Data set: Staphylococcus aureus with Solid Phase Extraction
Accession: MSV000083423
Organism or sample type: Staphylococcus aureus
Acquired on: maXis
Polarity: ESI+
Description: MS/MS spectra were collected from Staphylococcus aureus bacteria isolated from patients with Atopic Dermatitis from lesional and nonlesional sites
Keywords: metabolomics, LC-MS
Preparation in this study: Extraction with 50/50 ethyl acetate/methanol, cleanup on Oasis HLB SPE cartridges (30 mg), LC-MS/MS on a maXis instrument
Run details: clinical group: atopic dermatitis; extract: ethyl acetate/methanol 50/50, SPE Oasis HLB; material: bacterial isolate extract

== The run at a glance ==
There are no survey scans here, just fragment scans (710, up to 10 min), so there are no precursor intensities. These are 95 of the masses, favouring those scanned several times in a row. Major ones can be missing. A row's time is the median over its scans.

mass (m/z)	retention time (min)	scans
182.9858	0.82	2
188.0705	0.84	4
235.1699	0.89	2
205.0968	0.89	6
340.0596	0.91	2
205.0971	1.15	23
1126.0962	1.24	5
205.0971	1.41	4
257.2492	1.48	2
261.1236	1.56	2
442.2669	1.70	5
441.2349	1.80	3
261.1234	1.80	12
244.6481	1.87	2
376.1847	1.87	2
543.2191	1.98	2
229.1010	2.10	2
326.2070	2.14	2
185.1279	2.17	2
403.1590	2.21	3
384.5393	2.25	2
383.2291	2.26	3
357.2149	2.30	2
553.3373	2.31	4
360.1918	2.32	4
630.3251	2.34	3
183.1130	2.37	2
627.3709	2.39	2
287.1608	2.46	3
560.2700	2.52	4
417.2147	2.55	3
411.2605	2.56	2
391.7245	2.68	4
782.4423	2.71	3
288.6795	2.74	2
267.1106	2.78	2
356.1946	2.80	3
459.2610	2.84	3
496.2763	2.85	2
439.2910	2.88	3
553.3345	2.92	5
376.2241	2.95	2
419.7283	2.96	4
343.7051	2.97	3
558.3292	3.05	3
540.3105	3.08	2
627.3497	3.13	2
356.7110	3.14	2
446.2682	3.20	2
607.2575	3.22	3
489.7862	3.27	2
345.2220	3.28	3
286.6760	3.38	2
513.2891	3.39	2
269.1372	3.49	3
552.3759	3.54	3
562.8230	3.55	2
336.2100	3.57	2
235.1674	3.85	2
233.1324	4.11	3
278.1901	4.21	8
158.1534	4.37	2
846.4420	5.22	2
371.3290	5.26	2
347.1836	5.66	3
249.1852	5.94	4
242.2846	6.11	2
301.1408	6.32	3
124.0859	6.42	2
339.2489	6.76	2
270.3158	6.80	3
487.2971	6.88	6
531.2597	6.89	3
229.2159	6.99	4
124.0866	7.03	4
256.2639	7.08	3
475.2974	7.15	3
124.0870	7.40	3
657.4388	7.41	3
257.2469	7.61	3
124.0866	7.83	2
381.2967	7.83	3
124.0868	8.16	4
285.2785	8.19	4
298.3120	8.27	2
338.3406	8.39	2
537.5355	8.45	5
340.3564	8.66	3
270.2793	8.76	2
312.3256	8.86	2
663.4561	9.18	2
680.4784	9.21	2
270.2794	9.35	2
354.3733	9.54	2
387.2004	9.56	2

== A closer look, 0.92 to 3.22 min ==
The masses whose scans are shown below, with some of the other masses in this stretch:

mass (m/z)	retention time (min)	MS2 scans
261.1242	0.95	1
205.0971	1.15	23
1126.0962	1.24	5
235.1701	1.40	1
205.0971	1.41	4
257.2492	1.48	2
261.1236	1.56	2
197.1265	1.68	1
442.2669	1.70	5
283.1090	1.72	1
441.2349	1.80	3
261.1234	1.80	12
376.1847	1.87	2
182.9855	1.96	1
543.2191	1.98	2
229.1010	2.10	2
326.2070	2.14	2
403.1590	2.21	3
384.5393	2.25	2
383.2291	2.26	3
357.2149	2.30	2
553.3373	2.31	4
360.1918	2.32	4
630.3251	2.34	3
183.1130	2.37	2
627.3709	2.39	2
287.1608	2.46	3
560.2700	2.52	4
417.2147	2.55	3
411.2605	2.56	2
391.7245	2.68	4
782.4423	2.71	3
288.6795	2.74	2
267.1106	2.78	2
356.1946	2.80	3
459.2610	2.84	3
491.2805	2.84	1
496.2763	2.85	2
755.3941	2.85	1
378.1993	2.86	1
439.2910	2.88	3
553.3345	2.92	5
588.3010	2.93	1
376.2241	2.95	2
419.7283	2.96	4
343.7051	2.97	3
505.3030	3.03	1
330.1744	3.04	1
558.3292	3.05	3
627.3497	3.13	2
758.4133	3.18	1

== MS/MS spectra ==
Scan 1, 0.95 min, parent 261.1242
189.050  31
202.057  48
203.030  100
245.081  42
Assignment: Best ion formula, uncertain: C14H17N2O3+. This scan alone may not settle the call. Much of the strong signal is not assigned to this ion.

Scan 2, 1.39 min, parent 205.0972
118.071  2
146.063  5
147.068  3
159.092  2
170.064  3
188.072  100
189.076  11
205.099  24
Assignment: Likely Tryptophan, NC(Cc1c[nH]c2ccccc12)C(=O)O (C11H12N2O2, [M+H]+). This scan alone may not settle the call. Confidence 0.79.
Ranked candidates for C11H12N2O2 [M+H]+: 0.79 Tryptophan, NC(Cc1c[nH]c2ccccc12)C(=O)O; 0.21 something else
Fragment ions: 188.072 C11H10NO2+ loss of NH3; 205.099 C11H13N2O2+ (precursor)

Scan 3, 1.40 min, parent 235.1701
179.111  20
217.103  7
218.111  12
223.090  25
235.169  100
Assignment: Composition C15H23O2+; not identified further. This scan alone may not settle the call.

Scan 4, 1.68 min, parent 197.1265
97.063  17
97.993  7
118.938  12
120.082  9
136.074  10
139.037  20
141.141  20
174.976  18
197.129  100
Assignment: Best ion formula, uncertain: C10H17N2O2+. This scan alone may not settle the call.

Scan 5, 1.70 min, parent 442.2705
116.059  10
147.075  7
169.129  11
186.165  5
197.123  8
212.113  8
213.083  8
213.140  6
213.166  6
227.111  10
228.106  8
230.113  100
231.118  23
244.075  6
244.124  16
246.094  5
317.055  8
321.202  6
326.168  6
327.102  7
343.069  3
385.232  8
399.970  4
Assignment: Best ion formula, uncertain: C25H36N3O4+. The call may need more than this one scan. Confidence 0.53.
Fragment ions: 147.075 C5H11N2O3+; 213.140 C14H17N2+; 230.113 C9H16N3O4+; 321.202 C19H29O4+; 385.232 C24H33O4+ loss of CH3N3

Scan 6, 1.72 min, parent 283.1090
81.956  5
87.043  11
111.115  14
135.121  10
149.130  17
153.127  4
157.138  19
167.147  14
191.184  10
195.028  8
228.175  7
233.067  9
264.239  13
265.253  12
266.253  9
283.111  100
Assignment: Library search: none. No confident formula. By mass alone: 111.115 C8H15+, 87.043 C4H7O2+.

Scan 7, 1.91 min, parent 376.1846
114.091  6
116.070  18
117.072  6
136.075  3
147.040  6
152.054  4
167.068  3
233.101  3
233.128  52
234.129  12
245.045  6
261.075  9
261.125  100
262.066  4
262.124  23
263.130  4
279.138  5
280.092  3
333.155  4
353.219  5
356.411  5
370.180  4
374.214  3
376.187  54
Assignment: [M+H]+ of C19H25N3O5; probably Pro-Tyr-Pro, O=C(NC(Cc1ccc(O)cc1)C(=O)N1CCCC1C(=O)O)C1CCCN1 or a near isomer. Confidence 0.71.
Fragment ions: 114.091 C6H12NO+; 116.070 C5H10NO2+; 147.040 C4H7N2O4+; 233.128 C13H17N2O2+; 245.045 C13H9O5+; 261.075 C14H13O5+; 262.124 C18H16NO+; 376.187 C19H26N3O5+ (precursor)

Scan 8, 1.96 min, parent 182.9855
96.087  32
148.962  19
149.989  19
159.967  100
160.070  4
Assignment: Reads as inorganic or metal-containing ion. This scan alone may not settle the call. Confidence 0.77.

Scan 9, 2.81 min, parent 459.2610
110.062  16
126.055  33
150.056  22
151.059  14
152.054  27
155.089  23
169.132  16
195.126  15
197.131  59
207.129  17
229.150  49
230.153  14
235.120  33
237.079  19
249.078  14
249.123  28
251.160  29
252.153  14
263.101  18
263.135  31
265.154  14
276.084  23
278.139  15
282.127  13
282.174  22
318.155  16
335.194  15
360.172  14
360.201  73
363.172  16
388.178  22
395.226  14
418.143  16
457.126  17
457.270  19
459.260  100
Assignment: Ion C24H35N4O5+, likely [M+H]+ of C24H34N4O5; structure open. This scan alone may not settle the call. Confidence 0.86.
Ranked candidates for C24H34N4O5 [M+H]+: 0.19 CC(C)C(N)C(=O)N1CCCC1C(=O)N1CCCC1C(=O)NC(Cc1ccccc1)C(=O)O (in silico); 0.81 something else
Fragment ions: 126.055 C6H8NO2+; 151.059 C5H11O5+; 152.054 C4H10NO5+; 169.132 C9H17N2O+; 197.131 C15H17+; 237.079 C13H9N4O+; 249.078 C14H9N4O+; 249.123 C13H17N2O3+; 251.160 C10H23N2O5+; 252.153 C9H22N3O5+; 263.101 C13H15N2O4+; 265.154 C14H21N2O3+; 276.084 C14H14NO5+; 278.139 C15H20NO4+; 282.127 C21H16N+; 335.194 C18H27N2O4+; 360.172 C22H22N3O2+; 363.172 C22H23N2O3+; 395.226 C19H31N4O5+ loss of C5H4; 459.260 C24H35N4O5+ (precursor)

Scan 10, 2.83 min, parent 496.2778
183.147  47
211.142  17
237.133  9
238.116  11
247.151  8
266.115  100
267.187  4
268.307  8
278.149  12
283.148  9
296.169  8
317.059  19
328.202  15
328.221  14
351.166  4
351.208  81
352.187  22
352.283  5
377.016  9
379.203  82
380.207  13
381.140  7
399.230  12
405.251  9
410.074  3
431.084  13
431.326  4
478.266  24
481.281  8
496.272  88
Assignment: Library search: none. Candidate ion formulas, none certain: C28H38N3O5+ 0.21. Losses from the precursor: H2O to 478.266.

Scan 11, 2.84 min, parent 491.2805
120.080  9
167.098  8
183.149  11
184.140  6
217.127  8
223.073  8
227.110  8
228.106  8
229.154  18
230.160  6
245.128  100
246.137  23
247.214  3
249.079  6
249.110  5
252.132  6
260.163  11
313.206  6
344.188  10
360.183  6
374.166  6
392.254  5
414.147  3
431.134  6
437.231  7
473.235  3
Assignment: Ion C25H39N4O6+, likely [M+H]+ of C25H38N4O6; structure open. This scan alone may not settle the call. Confidence 0.90.
Ranked candidates for C25H38N4O6 [M+H]+: 0.23 tyrosyl-l-valyl-l-prolyl-l-leucine, CC(C)CC(NC(=O)C1CCCN1C(=O)C(NC(=O)C(N)Cc1ccc(O)cc1)C(C)C)C(=O)O; 0.05 CCC(C)C(NC(=O)C1CCCN1C(=O)C(NC(=O)C(N)Cc1ccc(O)cc1)C(C)C)C(=O)O (in silico); 0.72 something else
Fragment ions: 120.080 C8H10N+; 183.149 C10H19N2O+; 217.127 C8H17N4O3+; 229.154 C11H21N2O3+; 245.128 C14H17N2O2+; 252.132 C12H18N3O3+; 260.163 C16H22NO2+; 313.206 C11H29N4O6+; 374.166 C19H24N3O5+; 392.254 C21H34N3O4+ loss of C4H5NO2

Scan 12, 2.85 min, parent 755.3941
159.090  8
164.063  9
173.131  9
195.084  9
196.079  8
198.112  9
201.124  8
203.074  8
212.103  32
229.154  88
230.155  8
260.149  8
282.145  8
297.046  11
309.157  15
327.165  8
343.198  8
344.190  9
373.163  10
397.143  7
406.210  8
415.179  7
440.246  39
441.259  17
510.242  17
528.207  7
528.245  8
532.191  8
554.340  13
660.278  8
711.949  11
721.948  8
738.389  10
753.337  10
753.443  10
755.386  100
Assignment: Ion C33H55N8O12+, likely [M+H]+ of C33H54N8O12; structure open. This scan alone may not settle the call. Confidence 0.82.
Fragment ions: 159.090 C10H11N2+; 173.131 C13H17+; 198.112 C10H16NO3+; 201.124 C9H17N2O3+; 212.103 C9H14N3O3+; 229.154 C11H21N2O3+; 755.386 C33H55N8O12+ (precursor)

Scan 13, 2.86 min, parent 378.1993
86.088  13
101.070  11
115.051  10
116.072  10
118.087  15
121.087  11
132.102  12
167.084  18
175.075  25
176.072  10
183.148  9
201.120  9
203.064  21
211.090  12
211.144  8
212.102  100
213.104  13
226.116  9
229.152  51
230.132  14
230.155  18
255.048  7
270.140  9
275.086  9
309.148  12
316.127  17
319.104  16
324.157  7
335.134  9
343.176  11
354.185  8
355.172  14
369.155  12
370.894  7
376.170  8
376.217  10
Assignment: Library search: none. No confident formula. By mass alone: 118.087 C5H12NO2+, 116.072 C5H10NO2+, 101.070 C4H9N2O+.

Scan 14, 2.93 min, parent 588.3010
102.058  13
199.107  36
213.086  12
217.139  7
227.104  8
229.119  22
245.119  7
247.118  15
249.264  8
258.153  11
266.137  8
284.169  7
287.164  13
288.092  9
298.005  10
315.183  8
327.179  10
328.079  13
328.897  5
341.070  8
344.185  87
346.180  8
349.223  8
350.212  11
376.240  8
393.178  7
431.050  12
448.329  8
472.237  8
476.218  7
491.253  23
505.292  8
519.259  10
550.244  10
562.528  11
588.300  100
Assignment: Ion C29H42N5O8+, likely [M+H]+ of C29H41N5O8; structure open. This scan alone may not settle the call. Confidence 0.87.
Fragment ions: 199.107 C9H15N2O3+; 213.086 C9H13N2O4+; 258.153 C10H20N5O3+; 287.164 C18H23O3+; 288.092 C9H14N5O6+; 341.070 C12H13N4O8+; 344.185 C20H26NO4+; 346.180 C23H24NO2+; 476.218 C27H30N3O5+; 491.253 C24H35N4O7+ loss of C5H7NO; 505.292 C27H41N2O7+ loss of C2HN3O; 588.300 C29H42N5O8+ (precursor)

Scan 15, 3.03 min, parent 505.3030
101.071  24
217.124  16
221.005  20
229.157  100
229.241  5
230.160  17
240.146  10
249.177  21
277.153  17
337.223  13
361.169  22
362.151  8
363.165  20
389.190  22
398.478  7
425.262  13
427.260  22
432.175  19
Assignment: [M+H]+ of C26H40N4O6; a weak lead is CCC(C)C(NC(=O)C1CCCN1C(=O)C(NC(=O)C(N)Cc1ccc(O)cc1)C(C)CC)C(=O)O or something close to it. This scan alone may not settle the call. Confidence 0.52.
Ranked candidates for C26H40N4O6 [M+H]+: 0.31 CCC(C)C(NC(=O)C1CCCN1C(=O)C(NC(=O)C(N)Cc1ccc(O)cc1)C(C)CC)C(=O)O; 0.03 CCC(C)C(NC(=O)C1CCCN1C(=O)C(CC(C)C)NC(=O)C(N)Cc1ccc(O)cc1)C(=O)O (in silico); 0.66 something else
Fragment ions: 101.071 C4H9N2O+; 229.157 C16H21O+; 249.177 C11H25N2O4+; 277.153 C15H21N2O3+; 363.165 C17H23N4O5+; 389.190 C22H29O6+; 425.262 C22H37N2O6+ loss of C4H4N2; 427.260 C25H35N2O4+ loss of CH6N2O2

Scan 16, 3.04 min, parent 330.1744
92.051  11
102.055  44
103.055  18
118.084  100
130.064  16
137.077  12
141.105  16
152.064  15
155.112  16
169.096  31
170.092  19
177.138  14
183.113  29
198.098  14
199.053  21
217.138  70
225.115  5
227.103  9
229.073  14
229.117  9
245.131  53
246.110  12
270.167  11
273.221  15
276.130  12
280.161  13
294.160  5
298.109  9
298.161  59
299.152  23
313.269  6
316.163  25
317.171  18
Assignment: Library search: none. No confident formula. By mass alone: 118.084 C5H12NO2+, 102.055 C4H8NO2+.

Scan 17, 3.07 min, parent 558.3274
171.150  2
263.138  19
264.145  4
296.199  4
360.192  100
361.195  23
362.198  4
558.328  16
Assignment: [M+H]+ of C29H43N5O6; probably CC(C)C(N)C(=O)NC(C(=O)N1CCCC1C(=O)N1CCCC1C(=O)NC(Cc1ccccc1)C(=O)O)C(C)C or a near isomer. Confidence 0.77.
Fragment ions: 263.138 C14H19N2O3+; 360.192 C19H26N3O4+; 558.328 C29H44N5O6+ (precursor)

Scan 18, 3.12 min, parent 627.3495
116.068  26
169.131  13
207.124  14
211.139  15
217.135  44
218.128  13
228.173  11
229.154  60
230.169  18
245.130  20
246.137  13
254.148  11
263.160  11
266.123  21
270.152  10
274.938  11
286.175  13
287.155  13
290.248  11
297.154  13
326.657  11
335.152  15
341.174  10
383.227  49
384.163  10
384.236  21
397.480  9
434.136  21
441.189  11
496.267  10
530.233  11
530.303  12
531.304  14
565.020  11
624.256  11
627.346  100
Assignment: Ion C32H47N6O7+, likely [M+H]+ of C32H46N6O7; structure open. Confidence 0.75.
Ranked candidates for C32H46N6O7 [M+H]+: 0.38 Isoleucine, L-prolyl-phenylalanyl-prolylglycyl-prolyl-, CCC(C)C(NC(=O)C1CCCN1C(=O)CNC(=O)C1CCCN1C(=O)C(Cc1ccccc1)NC(=O)C1CCCN1)C(=O)O; 0.62 something else
Fragment ions: 211.139 C6H19N4O4+; 217.135 C13H17N2O+; 218.128 C12H16N3O+; 228.173 C16H22N+; 229.154 C11H21N2O3+; 254.148 C12H20N3O3+; 286.175 C13H24N3O4+; 290.248 C19H32NO+; 384.163 C19H22N5O4+; 627.346 C32H47N6O7+ (precursor)

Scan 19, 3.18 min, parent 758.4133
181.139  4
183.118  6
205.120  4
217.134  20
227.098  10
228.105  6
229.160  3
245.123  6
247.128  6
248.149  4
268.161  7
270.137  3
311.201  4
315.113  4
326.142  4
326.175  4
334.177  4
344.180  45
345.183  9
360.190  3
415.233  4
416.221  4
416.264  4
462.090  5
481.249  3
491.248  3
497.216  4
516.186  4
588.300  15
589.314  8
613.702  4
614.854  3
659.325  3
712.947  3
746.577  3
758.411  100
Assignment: Ion C37H56N7O10+, likely [M+H]+ of C37H55N7O10; structure open. This scan alone may not settle the call. Confidence 0.72.
Ranked candidates for C37H55N7O10 [M+H]+: 0.16 CC(NC(=O)C(N)C(C)C)C(=O)N1CCCC1C(=O)NC(Cc1ccccc1)C(=O)N1CCCC1C(=O)NC(CCC(=O)O)C(=O)NC(C(=O)O)C(C)C (in silico); 0.84 something else
Fragment ions: 217.134 C13H17N2O+; 227.098 C5H15N4O6+; 229.160 C16H21O+; 245.123 C9H17N4O4+; 268.161 C8H22N5O5+; 270.137 C7H20N5O6+; 462.090 C18H16N5O10+; 659.325 C33H47N4O10+ loss of C4H9N3; 758.411 C37H56N7O10+ (precursor)

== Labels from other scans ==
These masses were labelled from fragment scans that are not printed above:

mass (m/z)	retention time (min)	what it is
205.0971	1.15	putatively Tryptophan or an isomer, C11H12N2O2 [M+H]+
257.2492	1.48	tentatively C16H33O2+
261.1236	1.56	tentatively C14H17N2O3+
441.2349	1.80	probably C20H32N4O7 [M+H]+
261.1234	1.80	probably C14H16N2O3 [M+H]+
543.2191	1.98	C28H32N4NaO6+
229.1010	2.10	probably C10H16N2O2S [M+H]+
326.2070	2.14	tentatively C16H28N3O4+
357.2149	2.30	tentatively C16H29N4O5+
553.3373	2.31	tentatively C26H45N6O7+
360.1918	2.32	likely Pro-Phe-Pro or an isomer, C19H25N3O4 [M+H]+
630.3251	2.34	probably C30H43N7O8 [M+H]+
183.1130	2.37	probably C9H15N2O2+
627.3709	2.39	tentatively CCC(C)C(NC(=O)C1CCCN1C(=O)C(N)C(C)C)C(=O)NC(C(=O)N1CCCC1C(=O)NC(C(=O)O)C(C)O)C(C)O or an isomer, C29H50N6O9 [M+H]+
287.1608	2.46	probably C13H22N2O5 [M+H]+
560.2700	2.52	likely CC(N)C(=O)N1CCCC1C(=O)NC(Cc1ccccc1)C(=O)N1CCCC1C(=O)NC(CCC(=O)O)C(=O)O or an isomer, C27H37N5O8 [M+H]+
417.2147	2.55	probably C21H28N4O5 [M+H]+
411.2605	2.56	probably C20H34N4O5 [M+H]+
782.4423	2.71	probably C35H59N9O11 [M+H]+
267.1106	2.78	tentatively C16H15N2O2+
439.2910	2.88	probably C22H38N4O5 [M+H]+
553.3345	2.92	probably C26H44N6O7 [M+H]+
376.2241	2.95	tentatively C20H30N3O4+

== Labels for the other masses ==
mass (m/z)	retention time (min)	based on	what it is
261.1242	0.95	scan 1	tentatively C14H17N2O3+ (the spectrum may be mixed)
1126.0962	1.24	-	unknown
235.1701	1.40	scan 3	probably C15H23O2+
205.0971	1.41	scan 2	likely Tryptophan, C11H12N2O2 [M+H]+
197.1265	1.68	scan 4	tentatively C10H17N2O2+
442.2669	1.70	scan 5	tentatively C25H36N3O4+
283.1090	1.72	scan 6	unknown
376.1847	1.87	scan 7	likely Pro-Tyr-Pro or an isomer, C19H25N3O5 [M+H]+
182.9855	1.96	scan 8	probably an inorganic or metal-containing ion
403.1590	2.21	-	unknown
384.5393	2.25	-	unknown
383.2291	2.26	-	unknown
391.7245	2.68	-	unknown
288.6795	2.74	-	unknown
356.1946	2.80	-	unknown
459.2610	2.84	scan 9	probably C24H34N4O5 [M+H]+
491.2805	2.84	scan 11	probably C25H38N4O6 [M+H]+
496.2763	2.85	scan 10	unknown
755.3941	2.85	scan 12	probably C33H54N8O12 [M+H]+
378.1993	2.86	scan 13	unknown
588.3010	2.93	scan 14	probably C29H41N5O8 [M+H]+
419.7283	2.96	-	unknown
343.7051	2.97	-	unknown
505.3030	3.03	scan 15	tentatively CCC(C)C(NC(=O)C1CCCN1C(=O)C(NC(=O)C(N)Cc1ccc(O)cc1)C(C)CC)C(=O)O or an isomer, C26H40N4O6 [M+H]+
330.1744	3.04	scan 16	unknown
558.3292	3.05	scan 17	likely CC(C)C(N)C(=O)NC(C(=O)N1CCCC1C(=O)N1CCCC1C(=O)NC(Cc1ccccc1)C(=O)O)C(C)C or an isomer, C29H43N5O6 [M+H]+
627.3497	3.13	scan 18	probably C32H46N6O7 [M+H]+
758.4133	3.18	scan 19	probably C37H55N7O10 [M+H]+